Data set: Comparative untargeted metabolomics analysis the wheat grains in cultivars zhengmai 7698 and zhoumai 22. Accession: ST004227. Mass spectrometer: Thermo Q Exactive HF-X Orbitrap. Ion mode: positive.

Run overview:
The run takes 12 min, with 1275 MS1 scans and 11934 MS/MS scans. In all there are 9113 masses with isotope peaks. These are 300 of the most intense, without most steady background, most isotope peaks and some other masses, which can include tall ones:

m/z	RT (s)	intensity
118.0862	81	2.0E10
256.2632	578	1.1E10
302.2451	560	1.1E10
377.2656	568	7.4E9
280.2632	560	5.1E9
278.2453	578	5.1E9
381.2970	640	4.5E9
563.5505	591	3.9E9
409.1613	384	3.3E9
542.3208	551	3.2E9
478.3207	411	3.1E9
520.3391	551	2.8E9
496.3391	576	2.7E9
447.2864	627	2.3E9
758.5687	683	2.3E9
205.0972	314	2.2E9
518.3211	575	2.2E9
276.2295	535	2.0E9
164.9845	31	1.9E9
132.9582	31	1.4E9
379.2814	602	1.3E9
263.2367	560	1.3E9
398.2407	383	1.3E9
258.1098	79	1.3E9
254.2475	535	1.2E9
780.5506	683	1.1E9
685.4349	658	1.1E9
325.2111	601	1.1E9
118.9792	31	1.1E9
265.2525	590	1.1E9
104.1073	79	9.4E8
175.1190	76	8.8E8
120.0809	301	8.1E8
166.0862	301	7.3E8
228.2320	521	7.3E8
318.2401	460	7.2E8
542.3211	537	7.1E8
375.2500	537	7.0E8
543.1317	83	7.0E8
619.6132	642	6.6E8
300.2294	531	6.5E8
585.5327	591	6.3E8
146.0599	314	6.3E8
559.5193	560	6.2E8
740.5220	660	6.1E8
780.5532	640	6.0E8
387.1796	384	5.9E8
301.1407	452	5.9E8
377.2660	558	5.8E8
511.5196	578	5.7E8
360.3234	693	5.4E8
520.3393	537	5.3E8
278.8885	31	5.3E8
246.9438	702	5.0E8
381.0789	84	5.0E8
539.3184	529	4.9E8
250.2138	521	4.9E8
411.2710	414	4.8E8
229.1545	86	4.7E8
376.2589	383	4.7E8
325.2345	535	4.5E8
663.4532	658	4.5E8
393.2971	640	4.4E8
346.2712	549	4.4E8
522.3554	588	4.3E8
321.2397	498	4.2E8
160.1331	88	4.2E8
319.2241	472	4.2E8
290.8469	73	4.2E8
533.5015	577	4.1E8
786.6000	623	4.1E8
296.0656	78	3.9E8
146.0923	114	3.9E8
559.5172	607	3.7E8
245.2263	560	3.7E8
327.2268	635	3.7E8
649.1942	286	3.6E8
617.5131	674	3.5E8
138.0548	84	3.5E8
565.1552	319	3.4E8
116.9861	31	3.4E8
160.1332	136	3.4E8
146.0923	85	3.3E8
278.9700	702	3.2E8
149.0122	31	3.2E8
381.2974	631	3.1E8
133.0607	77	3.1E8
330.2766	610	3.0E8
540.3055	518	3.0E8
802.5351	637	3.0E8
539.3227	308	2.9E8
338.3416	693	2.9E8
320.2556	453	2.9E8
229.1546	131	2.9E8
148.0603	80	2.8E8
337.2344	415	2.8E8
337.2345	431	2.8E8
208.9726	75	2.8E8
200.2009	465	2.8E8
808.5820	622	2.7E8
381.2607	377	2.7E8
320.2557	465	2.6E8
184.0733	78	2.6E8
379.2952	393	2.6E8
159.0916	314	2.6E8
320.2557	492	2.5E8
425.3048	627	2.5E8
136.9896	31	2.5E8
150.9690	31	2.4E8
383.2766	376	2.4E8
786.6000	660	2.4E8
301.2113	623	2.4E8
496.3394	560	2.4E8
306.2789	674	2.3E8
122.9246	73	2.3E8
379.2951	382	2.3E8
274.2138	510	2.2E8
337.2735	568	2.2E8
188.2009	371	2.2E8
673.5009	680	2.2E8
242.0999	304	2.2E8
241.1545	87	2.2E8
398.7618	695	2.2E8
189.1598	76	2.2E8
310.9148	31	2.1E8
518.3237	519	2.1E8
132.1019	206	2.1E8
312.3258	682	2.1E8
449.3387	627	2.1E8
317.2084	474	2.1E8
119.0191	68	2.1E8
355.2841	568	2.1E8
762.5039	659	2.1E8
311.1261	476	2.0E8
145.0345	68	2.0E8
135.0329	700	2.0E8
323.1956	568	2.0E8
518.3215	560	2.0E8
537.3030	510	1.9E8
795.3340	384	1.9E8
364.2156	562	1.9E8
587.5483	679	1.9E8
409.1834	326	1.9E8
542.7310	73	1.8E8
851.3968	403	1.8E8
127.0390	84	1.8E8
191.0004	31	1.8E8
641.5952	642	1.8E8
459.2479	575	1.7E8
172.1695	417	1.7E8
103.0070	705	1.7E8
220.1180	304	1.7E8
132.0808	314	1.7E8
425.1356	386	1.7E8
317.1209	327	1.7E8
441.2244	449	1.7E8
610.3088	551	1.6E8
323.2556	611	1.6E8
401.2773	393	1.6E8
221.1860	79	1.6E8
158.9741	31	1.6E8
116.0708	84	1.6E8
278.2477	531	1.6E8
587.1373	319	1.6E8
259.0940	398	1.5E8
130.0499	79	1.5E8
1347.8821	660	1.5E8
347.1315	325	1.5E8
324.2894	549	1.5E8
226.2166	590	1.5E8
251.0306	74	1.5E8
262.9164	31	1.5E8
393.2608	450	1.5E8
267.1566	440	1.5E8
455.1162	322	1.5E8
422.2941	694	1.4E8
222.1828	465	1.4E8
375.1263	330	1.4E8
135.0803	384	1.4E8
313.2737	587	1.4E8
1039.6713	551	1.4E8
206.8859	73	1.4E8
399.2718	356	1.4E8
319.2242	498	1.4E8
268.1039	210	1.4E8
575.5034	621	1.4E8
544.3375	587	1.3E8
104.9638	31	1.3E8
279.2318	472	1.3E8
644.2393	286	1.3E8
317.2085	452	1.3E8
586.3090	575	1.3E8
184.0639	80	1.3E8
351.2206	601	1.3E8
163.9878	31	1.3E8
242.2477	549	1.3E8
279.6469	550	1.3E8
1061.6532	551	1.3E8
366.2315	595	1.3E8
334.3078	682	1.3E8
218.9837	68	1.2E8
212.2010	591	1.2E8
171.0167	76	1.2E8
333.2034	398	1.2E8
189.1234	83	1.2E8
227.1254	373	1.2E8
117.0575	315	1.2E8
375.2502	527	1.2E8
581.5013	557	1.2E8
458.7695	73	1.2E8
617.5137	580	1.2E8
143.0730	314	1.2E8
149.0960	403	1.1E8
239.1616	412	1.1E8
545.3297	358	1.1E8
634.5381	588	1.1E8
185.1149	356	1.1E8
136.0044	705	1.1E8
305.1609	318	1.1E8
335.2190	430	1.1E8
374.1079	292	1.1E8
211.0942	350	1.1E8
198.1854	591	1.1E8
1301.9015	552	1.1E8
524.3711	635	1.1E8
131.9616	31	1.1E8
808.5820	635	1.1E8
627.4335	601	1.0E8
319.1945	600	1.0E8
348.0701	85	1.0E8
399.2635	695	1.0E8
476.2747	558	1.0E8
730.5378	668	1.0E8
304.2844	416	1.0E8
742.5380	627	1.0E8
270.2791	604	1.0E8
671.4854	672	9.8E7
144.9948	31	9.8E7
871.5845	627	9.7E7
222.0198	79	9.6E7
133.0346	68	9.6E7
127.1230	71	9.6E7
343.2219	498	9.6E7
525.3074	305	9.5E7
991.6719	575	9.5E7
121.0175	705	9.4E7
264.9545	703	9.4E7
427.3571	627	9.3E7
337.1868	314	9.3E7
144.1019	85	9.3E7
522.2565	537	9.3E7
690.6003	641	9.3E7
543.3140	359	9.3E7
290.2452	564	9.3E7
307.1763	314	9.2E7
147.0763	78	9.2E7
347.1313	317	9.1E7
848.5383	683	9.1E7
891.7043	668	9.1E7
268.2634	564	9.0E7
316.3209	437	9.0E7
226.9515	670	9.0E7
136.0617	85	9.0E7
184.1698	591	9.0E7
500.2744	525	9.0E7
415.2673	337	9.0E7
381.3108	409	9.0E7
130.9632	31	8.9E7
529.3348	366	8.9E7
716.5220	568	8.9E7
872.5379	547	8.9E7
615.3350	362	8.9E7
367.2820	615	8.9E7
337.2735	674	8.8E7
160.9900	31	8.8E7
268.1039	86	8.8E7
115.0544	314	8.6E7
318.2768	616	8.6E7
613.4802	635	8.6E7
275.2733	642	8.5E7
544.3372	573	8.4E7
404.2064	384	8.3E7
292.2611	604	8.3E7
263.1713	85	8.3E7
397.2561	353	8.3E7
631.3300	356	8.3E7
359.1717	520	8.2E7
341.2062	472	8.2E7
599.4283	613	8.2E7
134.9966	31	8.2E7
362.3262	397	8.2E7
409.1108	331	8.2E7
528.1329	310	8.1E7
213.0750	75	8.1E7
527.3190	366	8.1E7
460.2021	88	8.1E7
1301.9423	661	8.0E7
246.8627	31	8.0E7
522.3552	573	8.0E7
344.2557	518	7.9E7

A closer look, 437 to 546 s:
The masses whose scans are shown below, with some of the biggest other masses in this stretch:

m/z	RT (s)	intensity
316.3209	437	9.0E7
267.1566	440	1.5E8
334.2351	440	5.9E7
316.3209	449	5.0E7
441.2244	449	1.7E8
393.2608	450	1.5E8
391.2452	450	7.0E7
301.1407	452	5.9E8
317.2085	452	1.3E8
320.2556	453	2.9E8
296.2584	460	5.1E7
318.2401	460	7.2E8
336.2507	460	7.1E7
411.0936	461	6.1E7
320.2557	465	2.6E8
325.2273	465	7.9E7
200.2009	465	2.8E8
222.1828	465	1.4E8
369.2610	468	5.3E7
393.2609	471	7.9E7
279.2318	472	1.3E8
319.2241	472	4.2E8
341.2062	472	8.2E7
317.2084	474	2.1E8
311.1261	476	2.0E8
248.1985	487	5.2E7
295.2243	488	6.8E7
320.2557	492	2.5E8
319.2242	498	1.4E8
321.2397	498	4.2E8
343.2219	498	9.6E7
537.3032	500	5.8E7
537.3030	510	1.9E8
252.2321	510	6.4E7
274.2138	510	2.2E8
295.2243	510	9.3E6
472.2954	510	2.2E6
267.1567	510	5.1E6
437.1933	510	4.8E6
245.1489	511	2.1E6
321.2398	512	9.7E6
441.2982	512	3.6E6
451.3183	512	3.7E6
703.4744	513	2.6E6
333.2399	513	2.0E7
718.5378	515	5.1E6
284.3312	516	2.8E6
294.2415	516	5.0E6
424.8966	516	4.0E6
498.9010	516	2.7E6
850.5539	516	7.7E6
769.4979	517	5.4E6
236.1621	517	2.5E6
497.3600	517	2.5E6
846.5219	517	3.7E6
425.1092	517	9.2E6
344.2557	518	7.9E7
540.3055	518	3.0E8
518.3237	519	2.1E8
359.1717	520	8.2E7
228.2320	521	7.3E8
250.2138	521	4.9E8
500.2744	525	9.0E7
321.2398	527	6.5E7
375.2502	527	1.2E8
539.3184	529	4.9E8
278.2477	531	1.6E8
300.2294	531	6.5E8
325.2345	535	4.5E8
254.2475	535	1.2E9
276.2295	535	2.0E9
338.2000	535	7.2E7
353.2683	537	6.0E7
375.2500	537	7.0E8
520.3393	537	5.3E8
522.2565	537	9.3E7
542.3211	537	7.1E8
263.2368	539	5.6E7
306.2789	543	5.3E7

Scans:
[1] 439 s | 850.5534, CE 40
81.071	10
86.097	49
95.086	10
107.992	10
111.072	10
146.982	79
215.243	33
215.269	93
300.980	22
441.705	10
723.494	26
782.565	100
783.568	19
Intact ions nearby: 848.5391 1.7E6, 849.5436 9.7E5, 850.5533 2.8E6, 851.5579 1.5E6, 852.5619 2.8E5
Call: By mass alone: 95.086 C7H11+, 86.097 C5H12N+. Possible markers: 86.097 (leucine or isoleucine immonium). Formula: undetermined. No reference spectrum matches.

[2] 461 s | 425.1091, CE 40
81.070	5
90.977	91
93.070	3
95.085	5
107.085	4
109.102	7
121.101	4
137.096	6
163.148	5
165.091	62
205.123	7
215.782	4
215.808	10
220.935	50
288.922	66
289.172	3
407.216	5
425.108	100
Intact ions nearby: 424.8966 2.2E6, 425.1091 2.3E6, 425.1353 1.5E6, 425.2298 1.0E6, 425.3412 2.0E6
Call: By mass alone: 109.102 C8H13+, 95.085 C7H11+, 81.070 C6H9+. Formula: undetermined. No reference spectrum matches. The spectrum may be mixed.

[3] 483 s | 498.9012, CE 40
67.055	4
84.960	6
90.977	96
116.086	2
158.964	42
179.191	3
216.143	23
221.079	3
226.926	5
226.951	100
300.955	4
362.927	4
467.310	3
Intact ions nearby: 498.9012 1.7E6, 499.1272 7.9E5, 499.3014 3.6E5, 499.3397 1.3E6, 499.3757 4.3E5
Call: Reads as salt cluster ion. Confidence 0.96. The spectrum may be mixed.

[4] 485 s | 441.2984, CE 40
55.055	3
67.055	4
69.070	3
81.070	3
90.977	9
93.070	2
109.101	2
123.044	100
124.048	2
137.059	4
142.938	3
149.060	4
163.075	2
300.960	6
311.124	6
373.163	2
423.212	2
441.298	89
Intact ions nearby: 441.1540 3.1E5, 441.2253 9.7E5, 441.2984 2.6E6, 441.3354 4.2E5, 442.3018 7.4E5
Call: By mass alone: 123.044 C7H7O2+. Ranked ion formulas (unconfirmed): C28H41O4+ 0.18. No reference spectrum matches.

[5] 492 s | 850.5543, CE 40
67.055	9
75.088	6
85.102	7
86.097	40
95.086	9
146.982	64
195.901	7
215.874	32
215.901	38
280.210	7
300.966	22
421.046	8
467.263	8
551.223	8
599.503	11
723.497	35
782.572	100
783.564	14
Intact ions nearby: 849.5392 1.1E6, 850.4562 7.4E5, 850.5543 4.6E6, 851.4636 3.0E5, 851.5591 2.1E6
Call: By mass alone: 95.086 C7H11+, 86.097 C5H12N+, 67.055 C5H7+. Possible markers: 86.097 (leucine or isoleucine immonium). Formula: undetermined. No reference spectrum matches.

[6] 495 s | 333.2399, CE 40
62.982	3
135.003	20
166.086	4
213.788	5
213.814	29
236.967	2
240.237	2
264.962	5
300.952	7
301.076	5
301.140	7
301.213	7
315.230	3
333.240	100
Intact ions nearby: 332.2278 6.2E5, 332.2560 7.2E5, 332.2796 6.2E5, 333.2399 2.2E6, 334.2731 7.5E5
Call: Composition C19H34NaO3+; not identified further. Another ion of the same compound would help confirm this.

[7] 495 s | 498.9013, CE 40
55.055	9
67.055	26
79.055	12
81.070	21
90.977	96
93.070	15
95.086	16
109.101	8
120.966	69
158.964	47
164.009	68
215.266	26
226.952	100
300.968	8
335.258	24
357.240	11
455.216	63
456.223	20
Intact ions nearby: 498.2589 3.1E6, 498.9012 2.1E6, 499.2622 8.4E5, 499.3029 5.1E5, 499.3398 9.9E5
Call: Reads as salt cluster ion. This scan alone may not settle the call. Confidence 0.94. The spectrum may be mixed.

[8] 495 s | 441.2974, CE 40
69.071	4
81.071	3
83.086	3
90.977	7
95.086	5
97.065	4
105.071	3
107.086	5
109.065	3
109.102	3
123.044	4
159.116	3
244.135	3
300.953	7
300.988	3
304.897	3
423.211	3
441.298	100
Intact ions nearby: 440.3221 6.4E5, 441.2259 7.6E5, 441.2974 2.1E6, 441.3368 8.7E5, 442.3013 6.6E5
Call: C26H42NaO4+; most likely C26H42O4 as [M+Na]+. No structure assigned. Confidence 0.87. Class: Steroids and steroid derivatives. This scan alone may not settle the call.
Fragment ions: m/z 69.071 C5H9+ | m/z 81.071 C6H9+ | m/z 83.086 C6H11+ | m/z 95.086 C7H11+ | m/z 97.065 C6H9O+ | m/z 105.071 C8H9+ | m/z 107.086 C8H11+ | m/z 109.065 C7H9O+ | m/z 109.102 C8H13+ | m/z 123.044 C7H7O2+ | m/z 159.116 C12H15+ | m/z 441.298 precursor
Chance of each structure for C26H42O4 [M+Na]+: 27% Maxacalcitol, C=C1C(=CC=C2CCCC3(C)C2CCC3C(C)OCCC(C)(C)O)CC(O)CC1O | 5% CC(CCCC(C)(C)O)C1CCC2C(=CC=C3CC(O)CC(O)C3=O)CCCC21C | 5% C=C1C(=CC=C2CCCC3(C)C2CCC3C(O)CCCC(C)(C)O)CC(O)CC1O | 4% CC=C1C(O)C2C(CCC3(C)C(C(C)CCC(=O)O)CCC23)C2(C)CCC(O)CC12 | 4% 22-oxa-9,10-seco-5,7,10(19)-cholestatriene-1,3,24-triol, C=C1C(=CC=C2CCCC3(C)C2CCC3C(C)OCC(O)C(C)C)CC(O)CC1O | 55% none of these

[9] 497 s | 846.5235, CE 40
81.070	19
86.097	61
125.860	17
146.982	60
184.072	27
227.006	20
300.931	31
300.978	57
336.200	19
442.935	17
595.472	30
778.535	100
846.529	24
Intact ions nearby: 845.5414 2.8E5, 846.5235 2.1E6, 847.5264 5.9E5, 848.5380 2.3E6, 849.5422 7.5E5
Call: By mass alone: 86.097 C5H12N+, 81.070 C6H9+. Formula: undetermined. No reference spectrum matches.

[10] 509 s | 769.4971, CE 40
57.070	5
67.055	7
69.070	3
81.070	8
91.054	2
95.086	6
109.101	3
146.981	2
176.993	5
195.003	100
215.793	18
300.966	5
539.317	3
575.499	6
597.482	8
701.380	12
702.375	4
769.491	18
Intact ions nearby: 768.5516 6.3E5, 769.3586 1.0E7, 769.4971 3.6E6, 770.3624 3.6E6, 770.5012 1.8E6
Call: C40H75NaO10P+; most likely C40H75O10P as [M+Na]+. No structure assigned. Confidence 0.93.
Fragment ions: m/z 57.070 C4H9+ | m/z 67.055 C5H7+ | m/z 81.070 C6H9+ | m/z 95.086 C7H11+ | m/z 176.993 C3H7NaO5P+ | m/z 195.003 C3H9NaO6P+

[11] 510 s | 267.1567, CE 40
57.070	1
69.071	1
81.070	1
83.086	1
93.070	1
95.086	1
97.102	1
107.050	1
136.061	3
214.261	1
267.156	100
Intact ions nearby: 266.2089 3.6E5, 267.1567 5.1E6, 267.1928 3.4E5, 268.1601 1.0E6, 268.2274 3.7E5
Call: C13H24NaO4+; most likely C13H24O4 as [M+Na]+. No structure assigned. This scan alone may not settle the call. Confidence 0.74.
Fragment ions: m/z 57.070 C4H9+ | m/z 69.071 C5H9+ (C8H15NaO4 lost) | m/z 81.070 C6H9+ (C7H15NaO4 lost) | m/z 83.086 C6H11+ (C7H13NaO4 lost) | m/z 93.070 C7H9+ | m/z 95.086 C7H11+ (C6H13NaO4 lost) | m/z 97.102 C7H13+ (C6H11NaO4 lost) | m/z 107.050 C7H7O+ | m/z 267.156 precursor
Chance of each structure for C13H24O4 [M+Na]+: 18% Brassylic acid, O=C(O)CCCCCCCCCCCC(=O)O | 4% 12-methoxy-12-oxododecanoic acid, COC(=O)CCCCCCCCCCC(=O)O | 78% none of these

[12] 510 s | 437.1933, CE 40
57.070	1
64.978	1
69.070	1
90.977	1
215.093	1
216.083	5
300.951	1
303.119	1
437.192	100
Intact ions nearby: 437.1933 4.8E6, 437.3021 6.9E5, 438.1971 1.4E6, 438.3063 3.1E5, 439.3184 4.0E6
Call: By mass alone: 69.070 C5H9+, 57.070 C4H9+. Formula: undetermined. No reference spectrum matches.

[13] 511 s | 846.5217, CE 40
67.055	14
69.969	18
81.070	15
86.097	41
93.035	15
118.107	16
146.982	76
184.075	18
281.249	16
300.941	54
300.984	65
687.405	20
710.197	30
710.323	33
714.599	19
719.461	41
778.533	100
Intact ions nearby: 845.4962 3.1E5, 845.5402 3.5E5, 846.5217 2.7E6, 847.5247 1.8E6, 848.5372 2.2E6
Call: By mass alone: 86.097 C5H12N+, 81.070 C6H9+, 67.055 C5H7+. Formula: undetermined. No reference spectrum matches.

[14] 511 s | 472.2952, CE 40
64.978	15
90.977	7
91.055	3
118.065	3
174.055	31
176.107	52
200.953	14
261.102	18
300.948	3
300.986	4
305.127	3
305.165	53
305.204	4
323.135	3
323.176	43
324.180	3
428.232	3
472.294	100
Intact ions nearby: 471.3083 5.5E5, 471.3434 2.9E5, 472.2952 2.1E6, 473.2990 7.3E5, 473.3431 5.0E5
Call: By mass alone: 118.065 C8H8N+, 91.055 C7H7+. Ranked ion formulas (unconfirmed): C30H38N3O2+ 0.26. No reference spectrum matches.

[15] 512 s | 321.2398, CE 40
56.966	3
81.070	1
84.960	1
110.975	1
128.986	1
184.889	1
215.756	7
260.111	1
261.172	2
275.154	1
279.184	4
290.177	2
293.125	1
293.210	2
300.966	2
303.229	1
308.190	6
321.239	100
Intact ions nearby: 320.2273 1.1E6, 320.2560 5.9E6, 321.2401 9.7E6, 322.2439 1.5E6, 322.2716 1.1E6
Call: Precursor loses H2O to 303.229, C2H4 to 293.210. By mass alone: 81.070 C6H9+. Formula: undetermined. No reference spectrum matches.

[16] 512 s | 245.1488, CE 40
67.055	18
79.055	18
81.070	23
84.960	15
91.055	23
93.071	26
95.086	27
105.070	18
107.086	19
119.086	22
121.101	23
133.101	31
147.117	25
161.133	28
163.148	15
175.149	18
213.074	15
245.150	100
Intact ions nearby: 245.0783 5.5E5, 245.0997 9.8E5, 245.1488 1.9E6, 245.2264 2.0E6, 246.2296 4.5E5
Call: By mass alone: 107.086 C8H11+, 95.086 C7H11+, 93.071 C7H9+, 81.070 C6H9+, 79.055 C6H7+, 67.055 C5H7+. Formula: undetermined. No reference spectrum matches. The spectrum may be mixed.

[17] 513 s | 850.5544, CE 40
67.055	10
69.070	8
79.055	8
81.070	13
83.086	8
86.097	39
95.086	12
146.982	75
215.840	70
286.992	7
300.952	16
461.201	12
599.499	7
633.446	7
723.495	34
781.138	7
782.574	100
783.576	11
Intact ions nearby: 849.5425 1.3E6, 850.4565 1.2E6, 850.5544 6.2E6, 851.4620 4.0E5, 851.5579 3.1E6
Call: By mass alone: 95.086 C7H11+, 86.097 C5H12N+, 83.086 C6H11+, 81.070 C6H9+, 79.055 C6H7+, 69.070 C5H9+, 67.055 C5H7+. Possible markers: 86.097 (leucine or isoleucine immonium). Formula: undetermined. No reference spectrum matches.

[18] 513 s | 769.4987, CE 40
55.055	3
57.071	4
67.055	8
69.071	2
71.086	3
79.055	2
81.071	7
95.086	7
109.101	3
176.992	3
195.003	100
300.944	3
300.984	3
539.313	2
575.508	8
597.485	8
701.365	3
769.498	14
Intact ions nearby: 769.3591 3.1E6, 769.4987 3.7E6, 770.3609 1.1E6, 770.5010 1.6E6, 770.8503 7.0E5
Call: C40H75NaO10P+; most likely C40H75O10P as [M+Na]+. No structure assigned. Confidence 0.96.
Fragment ions: m/z 57.071 C4H9+ | m/z 67.055 C5H7+ | m/z 81.071 C6H9+ | m/z 95.086 C7H11+ | m/z 195.003 C3H9NaO6P+ | m/z 769.498 precursor

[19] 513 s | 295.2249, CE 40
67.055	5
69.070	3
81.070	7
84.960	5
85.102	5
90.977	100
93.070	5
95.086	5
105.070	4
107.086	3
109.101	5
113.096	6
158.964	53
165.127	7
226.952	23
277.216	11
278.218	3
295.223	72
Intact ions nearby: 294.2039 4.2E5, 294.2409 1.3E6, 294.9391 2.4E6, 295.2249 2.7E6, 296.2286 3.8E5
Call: By mass alone: 81.070 C6H9+. Formula: undetermined. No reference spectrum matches. The spectrum may be mixed.

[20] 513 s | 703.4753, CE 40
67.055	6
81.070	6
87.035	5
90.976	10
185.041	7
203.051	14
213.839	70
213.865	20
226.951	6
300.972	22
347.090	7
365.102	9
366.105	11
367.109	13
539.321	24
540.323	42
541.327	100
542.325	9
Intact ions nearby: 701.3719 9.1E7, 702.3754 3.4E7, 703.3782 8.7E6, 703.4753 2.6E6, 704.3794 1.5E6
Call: By mass alone: 81.070 C6H9+, 67.055 C5H7+. Formula: undetermined. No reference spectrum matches. The spectrum may be mixed.

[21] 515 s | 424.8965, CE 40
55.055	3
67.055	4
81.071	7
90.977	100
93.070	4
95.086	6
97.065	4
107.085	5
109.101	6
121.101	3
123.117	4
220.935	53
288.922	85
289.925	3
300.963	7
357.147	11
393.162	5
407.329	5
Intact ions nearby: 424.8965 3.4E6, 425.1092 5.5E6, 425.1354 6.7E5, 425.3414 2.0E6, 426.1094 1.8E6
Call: By mass alone: 109.101 C8H13+, 107.085 C8H11+, 95.086 C7H11+, 81.071 C6H9+. Formula: undetermined. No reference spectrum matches. The spectrum may be mixed.

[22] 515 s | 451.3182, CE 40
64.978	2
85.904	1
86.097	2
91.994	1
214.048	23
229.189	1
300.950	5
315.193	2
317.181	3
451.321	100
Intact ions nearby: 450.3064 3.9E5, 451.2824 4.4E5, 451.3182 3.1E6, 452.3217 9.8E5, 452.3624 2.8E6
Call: By mass alone: 86.097 C5H12N+. Ranked ion formulas (unconfirmed): C23H48O6P+ 0.18. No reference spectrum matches.

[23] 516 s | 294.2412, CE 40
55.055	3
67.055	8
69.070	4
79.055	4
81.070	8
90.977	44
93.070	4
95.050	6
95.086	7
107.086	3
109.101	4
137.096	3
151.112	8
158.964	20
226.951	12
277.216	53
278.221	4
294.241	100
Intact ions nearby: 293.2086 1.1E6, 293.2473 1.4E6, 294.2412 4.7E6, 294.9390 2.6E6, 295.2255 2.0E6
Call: Precursor loses NH3 to 277.216. By mass alone: 151.112 C10H15O+, 109.101 C8H13+, 95.050 C6H7O+, 93.070 C7H9+, 81.070 C6H9+, 79.055 C6H7+, 69.070 C5H9+, 67.055 C5H7+, 55.055 C4H7+. Formula: undetermined. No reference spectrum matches.

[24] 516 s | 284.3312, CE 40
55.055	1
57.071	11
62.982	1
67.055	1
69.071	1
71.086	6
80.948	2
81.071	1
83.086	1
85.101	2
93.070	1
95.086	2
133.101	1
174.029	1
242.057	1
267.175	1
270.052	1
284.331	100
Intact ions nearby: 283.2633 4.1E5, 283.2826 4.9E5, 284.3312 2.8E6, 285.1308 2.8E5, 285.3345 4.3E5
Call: Ion formula probably C19H42N+. Confidence 0.87.
Fragment ions: m/z 55.055 C4H7+ | m/z 57.071 C4H9+ | m/z 69.071 C5H9+ | m/z 71.086 C5H11+ | m/z 83.086 C6H11+ | m/z 85.101 C6H13+ (C13H29N lost) | m/z 284.331 precursor

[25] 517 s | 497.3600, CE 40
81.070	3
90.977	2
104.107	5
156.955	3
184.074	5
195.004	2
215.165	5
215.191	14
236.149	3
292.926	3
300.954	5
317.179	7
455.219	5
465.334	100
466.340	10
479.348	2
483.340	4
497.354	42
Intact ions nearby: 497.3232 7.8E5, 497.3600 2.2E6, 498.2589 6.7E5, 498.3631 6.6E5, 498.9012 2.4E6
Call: C30H50NaO4+; most likely C30H50O4 as [M+Na]+. No structure assigned. Confidence 0.79.
Fragment ions: m/z 215.165 C12H23O3+ | m/z 465.334 C29H46NaO3+ (CH4O lost)

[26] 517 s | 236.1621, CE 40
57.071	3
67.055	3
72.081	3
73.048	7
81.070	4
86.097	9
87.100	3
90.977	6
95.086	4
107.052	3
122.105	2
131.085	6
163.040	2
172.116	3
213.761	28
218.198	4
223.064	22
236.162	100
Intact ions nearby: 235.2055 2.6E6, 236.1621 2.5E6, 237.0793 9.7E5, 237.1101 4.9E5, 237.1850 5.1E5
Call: By mass alone: 95.086 C7H11+, 86.097 C5H12N+, 81.070 C6H9+, 72.081 C4H10N+, 67.055 C5H7+, 57.071 C4H9+. Possible markers: 86.097 (leucine or isoleucine immonium). Formula: undetermined. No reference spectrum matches.

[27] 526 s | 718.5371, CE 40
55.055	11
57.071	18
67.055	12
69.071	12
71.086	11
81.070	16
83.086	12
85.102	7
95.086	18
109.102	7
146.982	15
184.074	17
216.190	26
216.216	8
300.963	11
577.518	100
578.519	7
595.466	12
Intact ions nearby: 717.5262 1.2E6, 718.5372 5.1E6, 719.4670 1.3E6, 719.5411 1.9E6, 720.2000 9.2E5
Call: Composition C39H77NO8P+; not identified further.

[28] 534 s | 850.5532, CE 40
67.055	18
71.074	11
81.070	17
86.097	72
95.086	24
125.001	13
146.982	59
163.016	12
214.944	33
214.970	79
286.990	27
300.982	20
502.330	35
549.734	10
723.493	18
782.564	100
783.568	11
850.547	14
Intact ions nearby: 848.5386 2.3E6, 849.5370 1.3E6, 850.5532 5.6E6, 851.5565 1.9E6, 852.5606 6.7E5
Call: By mass alone: 95.086 C7H11+, 86.097 C5H12N+, 81.070 C6H9+, 67.055 C5H7+. Possible markers: 86.097 (leucine or isoleucine immonium). Formula: undetermined. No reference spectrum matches.

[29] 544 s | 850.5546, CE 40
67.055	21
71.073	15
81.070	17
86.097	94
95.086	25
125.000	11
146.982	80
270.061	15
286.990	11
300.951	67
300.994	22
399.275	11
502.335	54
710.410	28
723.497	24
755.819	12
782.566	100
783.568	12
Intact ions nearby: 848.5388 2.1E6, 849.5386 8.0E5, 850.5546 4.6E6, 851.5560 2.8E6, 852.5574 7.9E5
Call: By mass alone: 95.086 C7H11+, 86.097 C5H12N+, 81.070 C6H9+, 67.055 C5H7+. Possible markers: 86.097 (leucine or isoleucine immonium). Formula: undetermined. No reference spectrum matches.

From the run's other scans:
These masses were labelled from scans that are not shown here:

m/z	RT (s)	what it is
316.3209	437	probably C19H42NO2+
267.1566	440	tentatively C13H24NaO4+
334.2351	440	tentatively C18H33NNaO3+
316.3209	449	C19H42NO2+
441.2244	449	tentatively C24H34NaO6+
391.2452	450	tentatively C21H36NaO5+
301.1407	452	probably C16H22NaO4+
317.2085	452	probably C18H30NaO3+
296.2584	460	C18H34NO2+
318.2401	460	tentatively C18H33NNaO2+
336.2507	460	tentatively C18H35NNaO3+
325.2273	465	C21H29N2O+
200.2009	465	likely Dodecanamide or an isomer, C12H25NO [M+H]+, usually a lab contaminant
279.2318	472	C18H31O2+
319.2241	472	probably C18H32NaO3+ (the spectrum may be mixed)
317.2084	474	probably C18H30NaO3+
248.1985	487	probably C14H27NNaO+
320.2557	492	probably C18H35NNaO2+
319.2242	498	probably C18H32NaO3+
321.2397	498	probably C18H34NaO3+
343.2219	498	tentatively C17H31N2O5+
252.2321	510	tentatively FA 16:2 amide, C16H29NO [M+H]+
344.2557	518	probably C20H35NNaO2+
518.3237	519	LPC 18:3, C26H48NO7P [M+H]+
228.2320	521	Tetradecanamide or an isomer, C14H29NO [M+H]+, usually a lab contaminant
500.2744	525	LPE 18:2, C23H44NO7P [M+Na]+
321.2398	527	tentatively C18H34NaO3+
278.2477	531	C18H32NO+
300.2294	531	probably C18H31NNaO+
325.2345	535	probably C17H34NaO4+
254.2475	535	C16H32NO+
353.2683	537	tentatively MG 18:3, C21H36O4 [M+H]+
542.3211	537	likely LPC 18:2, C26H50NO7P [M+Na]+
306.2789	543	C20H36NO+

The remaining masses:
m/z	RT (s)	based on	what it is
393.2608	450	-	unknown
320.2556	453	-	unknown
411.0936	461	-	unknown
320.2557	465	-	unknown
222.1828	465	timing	probably [M+Na]+ of the molecule that gives 200.2009 (likely Dodecanamide or an isomer), usually a lab contaminant
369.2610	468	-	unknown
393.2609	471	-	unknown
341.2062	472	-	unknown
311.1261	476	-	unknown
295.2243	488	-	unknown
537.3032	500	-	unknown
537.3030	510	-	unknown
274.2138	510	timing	probably [M+Na]+ of the molecule that gives 252.2321 (tentatively FA 16:2 amide)
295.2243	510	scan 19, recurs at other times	unknown (perhaps background, or a peak's tail)
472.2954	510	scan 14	unknown
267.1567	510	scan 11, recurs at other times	probably C13H24O4 [M+Na]+ (perhaps background, or a peak's tail)
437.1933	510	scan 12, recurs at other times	unknown (perhaps background, or a peak's tail)
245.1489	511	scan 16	unknown
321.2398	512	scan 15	unknown
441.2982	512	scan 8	probably C26H42O4 [M+Na]+
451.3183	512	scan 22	unknown
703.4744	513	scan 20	unknown
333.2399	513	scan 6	probably C19H34NaO3+
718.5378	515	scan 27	probably C39H77NO8P+
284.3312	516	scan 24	tentatively C19H42N+
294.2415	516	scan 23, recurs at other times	unknown (perhaps background, or a peak's tail)
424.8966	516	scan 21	unknown
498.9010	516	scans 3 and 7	probably a salt cluster ion
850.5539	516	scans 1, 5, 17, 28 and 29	unknown
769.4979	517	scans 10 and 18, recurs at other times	probably C40H75O10P [M+Na]+ (perhaps background, or a peak's tail)
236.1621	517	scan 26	unknown
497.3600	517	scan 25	probably C30H50O4 [M+Na]+
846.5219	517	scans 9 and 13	unknown
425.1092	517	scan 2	unknown
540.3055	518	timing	probably [M+Na]+ of the molecule that gives 518.3237 (LPC 18:3)
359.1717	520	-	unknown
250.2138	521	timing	probably [M+Na]+ of the molecule that gives 228.2320 (Tetradecanamide or an isomer), usually a lab contaminant
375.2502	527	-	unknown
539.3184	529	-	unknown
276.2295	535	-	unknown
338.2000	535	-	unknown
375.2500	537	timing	probably [M+Na]+ of the molecule that gives 353.2683 (tentatively MG 18:3)
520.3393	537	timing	probably [M+H]+ of the molecule that gives 542.3211 (likely LPC 18:2)
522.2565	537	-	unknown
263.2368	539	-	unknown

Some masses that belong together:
- At 465 s, 2 masses probably come from one molecule, likely Dodecanamide or an isomer (C12H25NO), usually a lab contaminant: 200.2009 [M+H]+ and 222.1828 [M+Na]+.
- At 510 s, 2 masses probably come from one molecule, tentatively FA 16:2 amide (C16H29NO): 252.2321 [M+H]+ and 274.2138 [M+Na]+.
- At 519 s, 2 masses probably come from one molecule, LPC 18:3 (C26H48NO7P): 518.3237 [M+H]+ and 540.3055 [M+Na]+.
- At 521 s, 2 masses probably come from one molecule, Tetradecanamide or an isomer (C14H29NO), usually a lab contaminant: 228.2320 [M+H]+ and 250.2138 [M+Na]+.
- At 537 s, 2 masses probably come from one molecule, tentatively MG 18:3 (C21H36O4): 353.2683 [M+H]+ and 375.2500 [M+Na]+.
- At 537 s, 2 masses probably come from one molecule, likely LPC 18:2 (C26H50NO7P): 542.3211 [M+Na]+ and 520.3393 [M+H]+.